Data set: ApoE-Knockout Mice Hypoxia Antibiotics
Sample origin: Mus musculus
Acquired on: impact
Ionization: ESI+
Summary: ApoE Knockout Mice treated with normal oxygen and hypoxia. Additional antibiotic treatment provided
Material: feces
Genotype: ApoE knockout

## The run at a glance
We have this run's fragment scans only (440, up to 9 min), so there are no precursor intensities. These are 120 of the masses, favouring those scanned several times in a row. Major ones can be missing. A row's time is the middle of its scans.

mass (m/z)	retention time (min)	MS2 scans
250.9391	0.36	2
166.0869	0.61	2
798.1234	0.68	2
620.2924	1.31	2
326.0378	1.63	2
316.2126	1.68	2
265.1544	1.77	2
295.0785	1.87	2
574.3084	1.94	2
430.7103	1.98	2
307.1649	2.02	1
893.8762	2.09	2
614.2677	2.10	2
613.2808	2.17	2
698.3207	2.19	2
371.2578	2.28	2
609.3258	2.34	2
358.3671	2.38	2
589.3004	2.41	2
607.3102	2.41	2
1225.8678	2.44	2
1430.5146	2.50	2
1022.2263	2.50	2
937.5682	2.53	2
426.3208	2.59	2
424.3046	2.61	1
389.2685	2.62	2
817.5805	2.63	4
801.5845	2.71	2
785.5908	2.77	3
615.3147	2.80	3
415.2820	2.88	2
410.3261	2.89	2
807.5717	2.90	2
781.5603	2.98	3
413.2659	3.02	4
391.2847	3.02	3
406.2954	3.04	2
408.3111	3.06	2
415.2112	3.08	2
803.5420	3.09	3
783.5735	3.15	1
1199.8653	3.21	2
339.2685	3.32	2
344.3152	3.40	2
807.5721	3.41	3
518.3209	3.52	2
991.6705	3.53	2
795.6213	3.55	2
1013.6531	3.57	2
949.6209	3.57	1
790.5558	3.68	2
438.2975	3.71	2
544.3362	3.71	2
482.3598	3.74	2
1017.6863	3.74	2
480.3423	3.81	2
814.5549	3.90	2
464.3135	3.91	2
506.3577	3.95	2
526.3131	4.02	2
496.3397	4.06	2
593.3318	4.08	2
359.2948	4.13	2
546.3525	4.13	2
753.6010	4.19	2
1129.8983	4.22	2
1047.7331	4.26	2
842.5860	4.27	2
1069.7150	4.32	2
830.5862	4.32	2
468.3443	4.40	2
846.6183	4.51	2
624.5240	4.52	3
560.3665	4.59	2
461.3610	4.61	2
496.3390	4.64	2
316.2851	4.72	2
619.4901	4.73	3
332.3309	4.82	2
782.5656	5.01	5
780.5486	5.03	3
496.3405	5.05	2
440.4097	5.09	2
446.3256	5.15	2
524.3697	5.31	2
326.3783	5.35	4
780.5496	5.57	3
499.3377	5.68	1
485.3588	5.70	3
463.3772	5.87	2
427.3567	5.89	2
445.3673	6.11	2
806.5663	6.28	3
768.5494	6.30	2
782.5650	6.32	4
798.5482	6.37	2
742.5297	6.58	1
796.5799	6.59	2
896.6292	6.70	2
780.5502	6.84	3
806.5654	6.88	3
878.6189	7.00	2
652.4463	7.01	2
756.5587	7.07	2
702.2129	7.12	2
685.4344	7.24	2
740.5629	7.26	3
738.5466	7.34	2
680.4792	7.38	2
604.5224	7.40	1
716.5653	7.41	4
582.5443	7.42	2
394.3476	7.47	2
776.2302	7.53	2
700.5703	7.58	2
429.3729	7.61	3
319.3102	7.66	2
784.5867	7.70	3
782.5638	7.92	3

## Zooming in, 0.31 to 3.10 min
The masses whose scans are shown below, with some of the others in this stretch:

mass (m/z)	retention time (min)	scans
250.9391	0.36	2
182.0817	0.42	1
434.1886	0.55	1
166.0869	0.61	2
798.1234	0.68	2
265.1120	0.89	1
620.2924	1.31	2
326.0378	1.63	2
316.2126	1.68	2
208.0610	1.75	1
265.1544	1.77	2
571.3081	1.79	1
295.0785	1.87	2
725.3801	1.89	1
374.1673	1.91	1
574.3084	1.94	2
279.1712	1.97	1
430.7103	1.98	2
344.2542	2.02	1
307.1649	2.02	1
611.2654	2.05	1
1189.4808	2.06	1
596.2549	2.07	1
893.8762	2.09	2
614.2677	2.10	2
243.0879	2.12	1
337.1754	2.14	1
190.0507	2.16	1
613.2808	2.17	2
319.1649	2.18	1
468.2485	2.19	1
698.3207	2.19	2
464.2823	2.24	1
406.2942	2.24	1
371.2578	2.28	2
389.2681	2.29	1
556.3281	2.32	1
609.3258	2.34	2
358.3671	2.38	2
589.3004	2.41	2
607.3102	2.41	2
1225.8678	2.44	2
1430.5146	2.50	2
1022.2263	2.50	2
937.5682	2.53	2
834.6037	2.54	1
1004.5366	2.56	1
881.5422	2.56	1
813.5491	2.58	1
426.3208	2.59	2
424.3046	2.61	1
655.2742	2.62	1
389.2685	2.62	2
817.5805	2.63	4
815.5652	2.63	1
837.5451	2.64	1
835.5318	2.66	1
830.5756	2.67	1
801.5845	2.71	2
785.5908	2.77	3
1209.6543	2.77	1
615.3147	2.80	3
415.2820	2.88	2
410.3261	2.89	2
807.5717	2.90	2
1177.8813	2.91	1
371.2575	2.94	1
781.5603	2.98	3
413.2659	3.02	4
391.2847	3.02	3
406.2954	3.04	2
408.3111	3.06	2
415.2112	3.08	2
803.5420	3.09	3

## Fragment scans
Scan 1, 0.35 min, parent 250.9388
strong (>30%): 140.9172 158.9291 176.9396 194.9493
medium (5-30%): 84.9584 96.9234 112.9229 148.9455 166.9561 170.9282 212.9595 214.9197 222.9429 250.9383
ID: Reads as inorganic or metal-containing ion. Confidence 0.80.

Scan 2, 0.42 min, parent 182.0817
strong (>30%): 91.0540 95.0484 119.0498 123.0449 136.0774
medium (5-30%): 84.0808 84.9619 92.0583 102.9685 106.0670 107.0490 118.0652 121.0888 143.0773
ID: Likely Tyrosine, NC(Cc1ccc(O)cc1)C(=O)O (C9H11NO3, [M+H]+). Confidence 0.84. Class: Carboxylic acids and derivatives.
Chance of each structure for C9H11NO3 [M+H]+:
Tyrosine, NC(Cc1ccc(O)cc1)C(=O)O 84%
something else 16%
Peaks:
136.0774 C8H10NO+ tyrosine immonium
123.0449 C7H7O2+ (C2H5NO lost)
119.0498 C8H7O+ (CH5NO2 lost)
118.0652 C8H8N+ (CH2O2 + H2O lost)
107.0490 C7H7O+ hydroxybenzyl
95.0484 C6H7O+ (*c1ccc(O)cc1)
91.0540 C7H7+ benzyl/tropylium
84.0808 C5H10N+ (C4H2O3 lost)

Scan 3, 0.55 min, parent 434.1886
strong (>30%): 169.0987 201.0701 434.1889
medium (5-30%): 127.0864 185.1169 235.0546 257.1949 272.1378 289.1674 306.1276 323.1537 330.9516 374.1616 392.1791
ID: Likely formula C17H31N5O4S2 ([M+H]+, ion C17H32N5O4S2+). A better scan would help confirm this. Confidence 0.79.
Peaks:
434.1889 precursor
392.1791 C15H30N5O3S2+ (C2H2O lost)
323.1537 C15H23N4O2S+
306.1276 C15H20N3O2S+
235.0546 C11H11N2O2S+
185.1169 C10H17O3+
169.0987 C8H13N2O2+
127.0864 C6H11N2O+

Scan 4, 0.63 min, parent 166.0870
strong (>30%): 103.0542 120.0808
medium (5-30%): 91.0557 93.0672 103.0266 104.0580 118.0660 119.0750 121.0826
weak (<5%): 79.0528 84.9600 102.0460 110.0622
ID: Tentatively Phenylalanine, NC(Cc1ccccc1)C(=O)O (C9H11NO2, [M+H]+). Confidence 0.67.
Chance of each structure for C9H11NO2 [M+H]+:
Phenylalanine, NC(Cc1ccccc1)C(=O)O 67%
something else 33%
Peaks:
120.0808 C8H10N+ (CH2O2 lost)
118.0660 C8H8N+ (CH4O2 lost)
103.0542 C8H7+ (CH5NO2 lost)
91.0557 C7H7+ (C2H5NO2 lost)

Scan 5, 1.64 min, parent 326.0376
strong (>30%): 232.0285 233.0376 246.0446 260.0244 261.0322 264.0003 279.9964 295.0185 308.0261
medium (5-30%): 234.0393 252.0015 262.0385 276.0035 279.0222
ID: Likely Urothion, CSc1c(C(O)CO)sc2nc3nc(N)[nH]c(=O)c3nc12 (C11H11N5O3S2, [M+H]+). Confidence 0.76.
Chance of each structure for C11H11N5O3S2 [M+H]+:
Urothion, CSc1c(C(O)CO)sc2nc3nc(N)[nH]c(=O)c3nc12 76%
something else 24%
Peaks:
308.0261 C11H10N5O2S2+ (H2O lost)
279.9964 C9H6N5O2S2+ (C2H6O lost)
276.0035 C10H6N5OS2+
264.0003 C9H6N5OS2+ (*c1sc2nc3nc(N)[nH]c(=O)c3nc2c1SC)
262.0385 C10H8N5O2S+ (CH4OS lost)
260.0244 C10H6N5O2S+
252.0015 C8H6N5OS2+ (C3H6O2 lost)
246.0446 C10H8N5OS+ (CH4O2S lost)
232.0285 C9H6N5OS+ (C2H6O2S lost)

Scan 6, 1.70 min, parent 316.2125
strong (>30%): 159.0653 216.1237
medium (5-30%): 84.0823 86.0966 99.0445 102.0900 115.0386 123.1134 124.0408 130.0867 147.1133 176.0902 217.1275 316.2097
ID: Likely formula C16H29NO5 ([M+H]+, ion C16H30NO5+). Confidence 0.76.
Chance of each structure for C16H29NO5 [M+H]+:
COC(=O)CCC(=O)OCCN1C(C)(C)CC(O)CC1(C)C 44%
C=C(CC(=O)OC)OOCCN1C(C)(C)CC(O)CC1(C)C 12%
something else 44%
Peaks:
316.2097 precursor
216.1237 C10H18NO4+
159.0653 C7H11O4+
130.0867 C6H12NO2+
124.0408 C6H6NO2+
115.0386 C5H7O3+
99.0445 C5H7O2+
86.0966 C5H12N+
84.0823 C5H10N+

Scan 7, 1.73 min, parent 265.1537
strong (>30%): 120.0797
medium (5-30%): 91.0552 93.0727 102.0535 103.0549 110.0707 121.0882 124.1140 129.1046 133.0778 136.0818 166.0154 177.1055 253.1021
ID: [M+H]+ of C14H20N2O3; a weak lead is Phenylalanylvaline, CC(C)C(NC(=O)C(N)Cc1ccccc1)C(=O)O or something close to it. Confidence 0.56. Class: Carboxylic acids and derivatives.
Peaks:
133.0778 C8H9N2+
120.0797 C8H10N+
103.0549 C8H7+
91.0552 C7H7+

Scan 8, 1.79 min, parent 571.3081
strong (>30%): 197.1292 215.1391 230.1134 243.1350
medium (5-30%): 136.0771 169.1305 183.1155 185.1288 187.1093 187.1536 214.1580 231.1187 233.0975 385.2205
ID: Likely formula C25H42N6O9 ([M+H]+, ion C25H43N6O9+). Confidence 0.92. Class: Polypeptides. A better scan would help confirm this.
Chance of each structure for C25H42N6O9 [M+H]+:
CCC(C)C(NC(=O)C(N)CCC(=O)O)C(=O)NC(C(=O)N1CCCC1C(=O)NC(CC(N)=O)C(=O)O)C(C)C 44%
something else 56%
Peaks:
233.0975 C17H13O+
230.1134 C9H16N3O4+
215.1391 C10H19N2O3+
214.1580 C15H20N+
197.1292 C10H17N2O2+
187.1093 C8H15N2O3+
185.1288 C9H17N2O2+
136.0771 C8H10NO+

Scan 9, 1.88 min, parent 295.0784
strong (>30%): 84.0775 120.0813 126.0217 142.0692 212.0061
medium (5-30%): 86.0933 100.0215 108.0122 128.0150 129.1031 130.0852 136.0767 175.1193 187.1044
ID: Likely formula C10H18N2O4S2 ([M+H]+, ion C10H19N2O4S2+). A better scan would help confirm this. Confidence 0.75.
Chance of each structure for C10H18N2O4S2 [M+H]+:
CCC(C)C1=NC(C(=O)NCCS(=O)(=O)O)CS1 34%
something else 66%
Peaks:
212.0061 C5H10NO4S2+ (C5H9N lost)
142.0692 C7H12NS+
136.0767 C8H10NO+
130.0852 C6H12NO2+
129.1031 C6H13N2O+
126.0217 C2H8NO3S+
120.0813 C8H10N+
108.0122 C2H6NO2S+
100.0215 C4H6NS+

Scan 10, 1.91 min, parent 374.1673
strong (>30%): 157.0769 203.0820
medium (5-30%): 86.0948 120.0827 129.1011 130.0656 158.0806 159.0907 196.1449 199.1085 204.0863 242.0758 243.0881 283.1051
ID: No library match. No formula scored well. By mass alone: 130.0656 C9H8N+. Possible markers: 130.0656 (indole methylene).

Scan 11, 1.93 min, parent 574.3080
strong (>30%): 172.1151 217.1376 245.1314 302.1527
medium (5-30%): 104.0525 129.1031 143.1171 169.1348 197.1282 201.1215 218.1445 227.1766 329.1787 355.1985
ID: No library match. No formula scored well.

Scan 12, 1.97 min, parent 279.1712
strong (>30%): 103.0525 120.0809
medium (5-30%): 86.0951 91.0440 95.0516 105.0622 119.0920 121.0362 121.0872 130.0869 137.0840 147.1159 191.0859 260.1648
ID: [M+H]+ of C15H22N2O3; a weak lead is Phenylalanylisoleucine, CCC(C)C(NC(=O)C(N)Cc1ccccc1)C(=O)O or something close to it. Confidence 0.56. Class: Carboxylic acids and derivatives.
Peaks:
147.1159 C11H15+
130.0869 C6H12NO2+
120.0809 C8H10N+

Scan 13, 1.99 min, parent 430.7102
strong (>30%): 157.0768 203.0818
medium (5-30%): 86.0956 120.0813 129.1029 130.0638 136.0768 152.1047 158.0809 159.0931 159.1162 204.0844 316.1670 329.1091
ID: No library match. No formula scored well. By mass alone: 120.0813 C8H10N+, 86.0956 C5H12N+.

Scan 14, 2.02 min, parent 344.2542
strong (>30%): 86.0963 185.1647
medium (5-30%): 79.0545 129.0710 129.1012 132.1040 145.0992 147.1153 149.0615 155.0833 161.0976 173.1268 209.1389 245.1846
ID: Best ion formula, uncertain: C17H34N3O4+. A better scan would help confirm this. Confidence 0.79.
Peaks:
245.1846 C12H25N2O3+ (C5H9NO lost)
185.1647 C10H21N2O+
161.0976 C11H13O+
155.0833 C7H11N2O2+
149.0615 C9H9O2+
129.1012 C6H13N2O+
129.0710 C10H9+
86.0963 C5H12N+
79.0545 C6H7+

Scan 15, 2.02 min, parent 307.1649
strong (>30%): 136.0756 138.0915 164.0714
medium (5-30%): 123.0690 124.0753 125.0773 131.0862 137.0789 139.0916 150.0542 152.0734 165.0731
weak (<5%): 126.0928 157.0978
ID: Composition C16H23N2O4+; not identified further. Confidence 0.99.
Peaks:
164.0714 C9H10NO2+
157.0978 C7H13N2O2+
150.0542 C8H8NO2+
138.0915 C8H12NO+
136.0756 C8H10NO+
131.0862 C10H11+
126.0928 C7H12NO+
124.0753 C7H10NO+

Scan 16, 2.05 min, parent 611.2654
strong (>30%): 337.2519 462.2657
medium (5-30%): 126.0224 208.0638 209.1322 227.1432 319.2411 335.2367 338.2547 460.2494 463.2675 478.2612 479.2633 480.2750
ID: Likely formula C26H43NO10S2 ([M+NH4]+, ion C26H47N2O10S2+). A better scan would help confirm this. Confidence 0.78.
Peaks:
227.1432 C16H19O+
208.0638 C7H14NO4S+
126.0224 C2H8NO3S+

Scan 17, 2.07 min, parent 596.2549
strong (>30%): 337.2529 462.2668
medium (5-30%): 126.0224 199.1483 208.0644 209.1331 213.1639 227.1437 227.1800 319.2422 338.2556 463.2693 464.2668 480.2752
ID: [M+H]+ of C26H45NO10S2; a weak lead is 3-Sulfocholyltaurine, CC(CCC(=O)NCCS(=O)(=O)O)C1CCC2C3C(O)CC4CC(OS(=O)(=O)O)CCC4(C)C3CC(O)C12C or something close to it. Confidence 0.53. Class: Steroids and steroid derivatives.
Chance of each structure for C26H45NO10S2 [M+H]+:
3-Sulfocholyltaurine, CC(CCC(=O)NCCS(=O)(=O)O)C1CCC2C3C(O)CC4CC(OS(=O)(=O)O)CCC4(C)C3CC(O)C12C 40%
CC(CCC(=O)NCCS(=O)(=O)O)C1CCC2C3C(OS(=O)(=O)O)CC4CC(O)CCC4(C)C3CC(O)C12C 13%
CC(CCC(=O)NCCS(=O)(=O)O)C1CCC2C3C(OS(=O)(=O)O)C(O)C4CC(O)CCC4(C)C3CCC12C 6%
something else 41%
Peaks:
337.2529 C24H33O+
319.2422 C24H31+
227.1800 C17H23+
227.1437 C16H19O+
213.1639 C16H21+
209.1331 C16H17+
208.0644 C7H14NO4S+
199.1483 C15H19+
126.0224 C2H8NO3S+

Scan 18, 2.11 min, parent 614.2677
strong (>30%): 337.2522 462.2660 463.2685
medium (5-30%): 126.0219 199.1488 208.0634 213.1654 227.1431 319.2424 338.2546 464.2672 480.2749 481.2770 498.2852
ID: Best ion formula, uncertain: C26H48NO11S2+. This ion alone may not settle the call. Confidence 0.68.
Peaks:
337.2522 C24H33O+
319.2424 C24H31+
227.1431 C16H19O+
213.1654 C16H21+
208.0634 C7H14NO4S+
199.1488 C15H19+
126.0219 C2H8NO3S+

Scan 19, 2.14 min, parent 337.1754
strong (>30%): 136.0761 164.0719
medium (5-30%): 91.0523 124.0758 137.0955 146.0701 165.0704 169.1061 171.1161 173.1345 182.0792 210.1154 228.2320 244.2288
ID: Best ion formula, uncertain: C17H25N2O5+. A better scan would help confirm this. Confidence 0.70.
Peaks:
173.1345 C13H17+
171.1161 C13H15+
165.0704 C13H9+
164.0719 C9H10NO2+
137.0955 C9H13O+
136.0761 C8H10NO+
124.0758 C7H10NO+

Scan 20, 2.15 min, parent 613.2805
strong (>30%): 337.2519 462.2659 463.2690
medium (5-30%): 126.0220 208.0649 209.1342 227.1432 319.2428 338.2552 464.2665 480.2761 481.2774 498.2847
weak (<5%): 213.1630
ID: [M+NH4]+ of C26H45NO10S2; a weak lead is 3-Sulfocholyltaurine, CC(CCC(=O)NCCS(=O)(=O)O)C1CCC2C3C(O)CC4CC(OS(=O)(=O)O)CCC4(C)C3CC(O)C12C or something close to it. Confidence 0.52. Class: Steroids and steroid derivatives.
Chance of each structure for C26H45NO10S2 [M+NH4]+:
3-Sulfocholyltaurine, CC(CCC(=O)NCCS(=O)(=O)O)C1CCC2C3C(O)CC4CC(OS(=O)(=O)O)CCC4(C)C3CC(O)C12C 28%
CC(CCC(=O)NCCS(=O)(=O)O)C1CCC2C3C(OS(=O)(=O)O)CC4CC(O)CCC4(C)C3CC(O)C12C 14%
CC(CCC(=O)NCCS(=O)(=O)O)C1CCC2C3C(O)CC4CC(O)CCC4(C)C3CC(OS(=O)(=O)O)C12C (in silico) 3%
something else 55%
Peaks:
227.1432 C16H19O+
213.1630 C16H21+
208.0649 C7H14NO4S+
126.0220 C2H8NO3S+

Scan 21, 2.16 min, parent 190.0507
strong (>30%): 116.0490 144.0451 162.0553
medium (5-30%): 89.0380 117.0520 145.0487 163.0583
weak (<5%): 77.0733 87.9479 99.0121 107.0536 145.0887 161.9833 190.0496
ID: Likely Kynurenic acid, O=C(O)c1cc(=O)c2ccccc2[nH]1 (C10H7NO3, [M+H]+). Confidence 0.75. Class: Quinolines and derivatives.
Chance of each structure for C10H7NO3 [M+H]+:
Kynurenic acid, O=C(O)c1cc(=O)c2ccccc2[nH]1 75%
8-hydroxy-2-quinolinecarboxylic acid, O=C(O)c1ccc2cccc(O)c2n1 5%
something else 20%
Peaks:
190.0496 precursor
162.0553 C9H8NO2+ (CO lost)
144.0451 C9H6NO+ (CH2O2 lost)
116.0490 C8H6N+ (C2H2O3 lost)
89.0380 C7H5+

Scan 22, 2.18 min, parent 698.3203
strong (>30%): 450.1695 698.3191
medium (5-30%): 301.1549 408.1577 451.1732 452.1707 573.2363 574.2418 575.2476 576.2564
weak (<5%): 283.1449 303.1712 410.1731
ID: Likely formula C35H47N5O8S ([M+H]+, ion C35H48N5O8S+). Confidence 0.74.
Chance of each structure for C35H47N5O8S [M+H]+:
C=CC1=C(C)C(Cc2[nH]c(Cc3[nH]c(CC4NC(=O)C(CC)=C4C)c(C)c3CCC(=O)O)c(CCC(=O)NCCS(=O)(=O)O)c2C)NC1=O (in silico) 15%
something else 85%
Peaks:
698.3191 precursor
452.1707 C25H26NO7+
303.1712 C17H23N2O3+

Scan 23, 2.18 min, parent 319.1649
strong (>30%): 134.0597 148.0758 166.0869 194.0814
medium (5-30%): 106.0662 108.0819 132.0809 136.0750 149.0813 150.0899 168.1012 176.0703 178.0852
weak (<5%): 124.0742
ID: Likely formula C17H22N2O4 ([M+H]+, ion C17H23N2O4+). Confidence 0.85.
Peaks:
194.0814 C10H12NO3+
178.0852 C10H12NO2+
176.0703 C10H10NO2+
168.1012 C9H14NO2+
166.0869 C9H12NO2+
148.0758 C9H10NO+
136.0750 C8H10NO+
134.0597 C8H8NO+
132.0809 C9H10N+
108.0819 C7H10N+
106.0662 C7H8N+

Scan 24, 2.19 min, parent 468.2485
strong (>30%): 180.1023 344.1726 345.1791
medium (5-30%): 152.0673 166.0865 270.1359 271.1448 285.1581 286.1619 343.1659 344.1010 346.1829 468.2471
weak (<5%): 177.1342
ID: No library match. Ranked ion formulas (unconfirmed): C26H34N3O5+ 0.31.

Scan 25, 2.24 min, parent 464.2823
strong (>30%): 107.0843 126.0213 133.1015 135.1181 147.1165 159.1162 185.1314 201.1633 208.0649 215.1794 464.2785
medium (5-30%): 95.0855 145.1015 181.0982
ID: Taurochenodeoxycholic acid, CC(CCC(=O)NCCS(=O)(=O)O)C1CCC2C3C(O)CC4CC(O)CCC4(C)C3CCC12C or a close isomer (C26H45NO6S, [M+H-2H2O]+). Confidence 0.93. Class: Steroids and steroid derivatives.
Chance of each structure for C26H45NO6S [M+H-2H2O]+:
Taurochenodeoxycholic acid, CC(CCC(=O)NCCS(=O)(=O)O)C1CCC2C3C(O)CC4CC(O)CCC4(C)C3CCC12C 48%
Taurodeoxycholic acid, CC(CCC(=O)NCCS(=O)(=O)O)C1CCC2C3CCC4CC(O)CCC4(C)C3CC(O)C12C 4%
something else 48%
Peaks:
464.2785 precursor
215.1794 C16H23+
208.0649 C7H14NO4S+
201.1633 C15H21+
185.1314 C14H17+
159.1162 C12H15+
147.1165 C11H15+
145.1015 C11H13+
135.1181 C10H15+
133.1015 C10H13+
126.0213 C2H8NO3S+
107.0843 C8H11+
95.0855 C7H11+

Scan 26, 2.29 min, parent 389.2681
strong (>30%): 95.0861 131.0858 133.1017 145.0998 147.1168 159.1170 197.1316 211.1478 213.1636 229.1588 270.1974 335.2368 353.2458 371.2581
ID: Likely formula C24H40O6 ([M+H-2H2O]+, ion C24H37O4+). Confidence 0.80. Class: Steroids and steroid derivatives.
Chance of each structure:
3beta,7alpha,12alpha-Trihydroxychol-5-en-24-oic Acid, CC(CCC(=O)O)C1CCC2C3C(O)C=C4CC(O)CCC4(C)C3CC(O)C12C as [M+H-H2O]+ 11%
CC(CCC(=O)O)C1CCC2C3C(O)C(O)C4CC(O)CCC4(C)C3CC(O)C12C as [M+H-2H2O]+ 5%
CC(CCC(=O)O)C1CCC2C3C(=O)C(O)C4CC(O)CCC4(C)C3CCC12C as [M+H-H2O]+ 4%
something else 80%
Peaks:
371.2581 C24H35O3+ (H2O lost)
353.2458 C24H33O2+ (2 H2O lost)
335.2368 C24H31O+ (3 H2O lost)
229.1588 C16H21O+
213.1636 C16H21+
211.1478 C16H19+
197.1316 C15H17+
159.1170 C12H15+
147.1168 C11H15+
133.1017 C10H13+
131.0858 C10H11+
95.0861 C7H11+

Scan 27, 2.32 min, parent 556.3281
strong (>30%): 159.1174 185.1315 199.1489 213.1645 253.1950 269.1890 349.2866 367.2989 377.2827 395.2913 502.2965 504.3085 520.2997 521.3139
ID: Composition C29H50NO7S+; not identified further. A better scan would help confirm this. Confidence 0.97.
Peaks:
377.2827 C27H37O+
367.2989 C26H39O+
349.2866 C26H37+
269.1890 C19H25O+
253.1950 C19H25+
213.1645 C16H21+
199.1489 C15H19+
185.1315 C14H17+
159.1174 C12H15+

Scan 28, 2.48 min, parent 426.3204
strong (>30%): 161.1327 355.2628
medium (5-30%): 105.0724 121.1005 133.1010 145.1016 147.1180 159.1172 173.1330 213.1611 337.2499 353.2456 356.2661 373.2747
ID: Composition C24H44NO5+; not identified further. Confidence 1.00. Class: Steroids and steroid derivatives.
Peaks:
373.2747 C24H37O3+ (2 H2O + NH3 lost)
355.2628 C24H35O2+
173.1330 C13H17+
161.1327 C12H17+
159.1172 C12H15+
147.1180 C11H15+
145.1016 C11H13+
133.1010 C10H13+
121.1005 C9H13+

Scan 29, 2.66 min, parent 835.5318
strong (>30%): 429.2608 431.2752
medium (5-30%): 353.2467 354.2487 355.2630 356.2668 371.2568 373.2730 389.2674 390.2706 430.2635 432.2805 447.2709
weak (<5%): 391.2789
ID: Best ion formula, uncertain: C48H76NaO10+. Confidence 0.85. Class: Steroids and steroid derivatives.

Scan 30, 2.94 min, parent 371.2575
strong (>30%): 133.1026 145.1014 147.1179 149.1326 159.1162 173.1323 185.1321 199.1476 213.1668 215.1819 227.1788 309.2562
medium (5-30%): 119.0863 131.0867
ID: Composition C24H35O3+; not identified further. Confidence 0.98. Class: Steroids and steroid derivatives.
Peaks:
309.2562 C23H33+ (CH2O3 lost)
227.1788 C17H23+
215.1819 C16H23+
199.1476 C15H19+
185.1321 C14H17+
173.1323 C13H17+
159.1162 C12H15+
149.1326 C11H17+
147.1179 C11H15+
145.1014 C11H13+
133.1026 C10H13+
131.0867 C10H11+
119.0863 C9H11+

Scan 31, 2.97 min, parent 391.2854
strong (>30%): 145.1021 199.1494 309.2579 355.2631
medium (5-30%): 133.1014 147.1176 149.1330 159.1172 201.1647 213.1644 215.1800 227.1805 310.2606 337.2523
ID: C24H38O4, seen as [M+H]+. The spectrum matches 12-Ketolithocholic acid, O=C1CC2C(CCC3CC(O)CCC32C)C2CCC(C(C)CCC(=O)O)C12C (MSI level 2).
Peaks:
355.2631 C24H35O2+ (2 H2O lost)
337.2523 C24H33O+ (3 H2O lost)
309.2579 C23H33+
227.1805 C17H23+
215.1800 C16H23+
213.1644 C16H21+
201.1647 C15H21+
199.1494 C15H19+
159.1172 C12H15+
149.1330 C11H17+
147.1176 C11H15+
145.1021 C11H13+
133.1014 C10H13+

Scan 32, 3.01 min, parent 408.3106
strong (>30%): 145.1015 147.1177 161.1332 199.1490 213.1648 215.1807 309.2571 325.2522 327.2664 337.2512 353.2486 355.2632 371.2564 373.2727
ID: Comes out with scan 31, and the two masses fit one molecule, C24H38O4, as [M+H]+ there and [M+NH4]+ here. So this ion is probably C24H42NO4+.
Peaks:
373.2727 C24H37O3+ (H2O + NH3 lost)
355.2632 C24H35O2+ (2 H2O + NH3 lost)
337.2512 C24H33O+
327.2664 C23H35O+
325.2522 C23H33O+
309.2571 C23H33+
215.1807 C16H23+
213.1648 C16H21+
199.1490 C15H19+
161.1332 C12H17+
147.1177 C11H15+
145.1015 C11H13+

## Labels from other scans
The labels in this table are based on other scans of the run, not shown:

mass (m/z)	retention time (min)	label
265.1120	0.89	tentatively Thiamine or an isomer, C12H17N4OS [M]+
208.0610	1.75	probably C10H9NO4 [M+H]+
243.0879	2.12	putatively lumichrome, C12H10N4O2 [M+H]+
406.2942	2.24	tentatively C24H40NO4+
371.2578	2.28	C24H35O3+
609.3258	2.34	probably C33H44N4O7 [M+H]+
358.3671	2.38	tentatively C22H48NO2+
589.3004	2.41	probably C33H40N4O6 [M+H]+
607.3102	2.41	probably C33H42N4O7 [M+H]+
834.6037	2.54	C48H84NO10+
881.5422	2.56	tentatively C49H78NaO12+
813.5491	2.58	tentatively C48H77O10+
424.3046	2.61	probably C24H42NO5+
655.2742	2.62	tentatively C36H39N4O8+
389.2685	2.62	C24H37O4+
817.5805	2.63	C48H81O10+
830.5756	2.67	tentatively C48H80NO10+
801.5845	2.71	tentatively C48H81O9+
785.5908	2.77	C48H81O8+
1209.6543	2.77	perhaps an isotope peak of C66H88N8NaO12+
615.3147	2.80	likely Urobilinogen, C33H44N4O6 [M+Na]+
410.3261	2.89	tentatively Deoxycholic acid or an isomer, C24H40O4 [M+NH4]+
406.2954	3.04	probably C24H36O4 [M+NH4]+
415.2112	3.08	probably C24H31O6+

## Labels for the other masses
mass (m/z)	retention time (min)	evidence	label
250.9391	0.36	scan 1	probably an inorganic or metal-containing ion
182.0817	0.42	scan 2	likely Tyrosine, C9H11NO3 [M+H]+
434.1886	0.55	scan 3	probably C17H31N5O4S2 [M+H]+
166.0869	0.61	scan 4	tentatively Phenylalanine, C9H11NO2 [M+H]+
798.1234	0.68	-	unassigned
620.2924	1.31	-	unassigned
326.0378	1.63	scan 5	likely Urothion, C11H11N5O3S2 [M+H]+
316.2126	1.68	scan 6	probably C16H29NO5 [M+H]+
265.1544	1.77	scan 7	tentatively Phenylalanylvaline or an isomer, C14H20N2O3 [M+H]+
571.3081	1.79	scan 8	probably C25H42N6O9 [M+H]+
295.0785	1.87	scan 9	probably C10H18N2O4S2 [M+H]+
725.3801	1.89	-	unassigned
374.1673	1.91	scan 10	unassigned
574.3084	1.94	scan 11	unassigned
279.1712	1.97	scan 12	tentatively Phenylalanylisoleucine or an isomer, C15H22N2O3 [M+H]+
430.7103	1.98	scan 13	unassigned
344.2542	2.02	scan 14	tentatively C17H34N3O4+
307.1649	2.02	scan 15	C16H23N2O4+
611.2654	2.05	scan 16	probably C26H43NO10S2 [M+NH4]+
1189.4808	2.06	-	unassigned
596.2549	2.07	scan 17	tentatively 3-Sulfocholyltaurine or an isomer, C26H45NO10S2 [M+H]+
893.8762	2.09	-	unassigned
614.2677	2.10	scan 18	tentatively C26H48NO11S2+
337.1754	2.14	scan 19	tentatively C17H25N2O5+
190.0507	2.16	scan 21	likely Kynurenic acid, C10H7NO3 [M+H]+
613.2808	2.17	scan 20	tentatively 3-Sulfocholyltaurine or an isomer, C26H45NO10S2 [M+NH4]+
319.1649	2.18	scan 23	probably C17H22N2O4 [M+H]+
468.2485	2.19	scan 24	unassigned
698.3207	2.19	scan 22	probably C35H47N5O8S [M+H]+
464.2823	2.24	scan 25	Taurochenodeoxycholic acid or an isomer, C26H45NO6S [M+H-2H2O]+
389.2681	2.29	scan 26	probably C24H40O6 [M+H-2H2O]+
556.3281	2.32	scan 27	probably C29H50NO7S+
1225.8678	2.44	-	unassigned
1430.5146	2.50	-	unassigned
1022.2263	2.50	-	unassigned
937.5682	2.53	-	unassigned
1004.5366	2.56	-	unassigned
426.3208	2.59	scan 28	C24H44NO5+
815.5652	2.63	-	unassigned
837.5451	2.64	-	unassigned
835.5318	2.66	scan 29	tentatively C48H76NaO10+
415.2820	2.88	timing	probably [M+Na]+ of the molecule that gives 410.3261 (tentatively Deoxycholic acid or an isomer)
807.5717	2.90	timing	probably [2M+Na]+ of the molecule that gives 410.3261 (tentatively Deoxycholic acid or an isomer)
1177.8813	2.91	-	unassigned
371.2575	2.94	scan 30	C24H35O3+
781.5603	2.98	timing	probably [2M+H]+ of the molecule that gives 391.2847 (putatively 12-Ketolithocholic acid)
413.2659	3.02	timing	probably [M+Na]+ of the molecule that gives 391.2847 (putatively 12-Ketolithocholic acid)
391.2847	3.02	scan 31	putatively 12-Ketolithocholic acid, C24H38O4 [M+H]+
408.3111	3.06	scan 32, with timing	probably [M+NH4]+ of the molecule that gives 391.2847 (putatively 12-Ketolithocholic acid)
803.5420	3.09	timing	probably [2M+Na]+ of the molecule that gives 391.2847 (putatively 12-Ketolithocholic acid)

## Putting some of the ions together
- At 2.89 min, 3 masses probably come from one molecule, tentatively Deoxycholic acid or an isomer (C24H40O4): 410.3261 [M+NH4]+, 415.2820 [M+Na]+ and 807.5717 [2M+Na]+.
- At 3.02 min, 5 masses probably come from one molecule, putatively 12-Ketolithocholic acid (C24H38O4): 391.2847 [M+H]+, 413.2659 [M+Na]+, 408.3111 [M+NH4]+, 781.5603 [2M+H]+ and 803.5420 [2M+Na]+.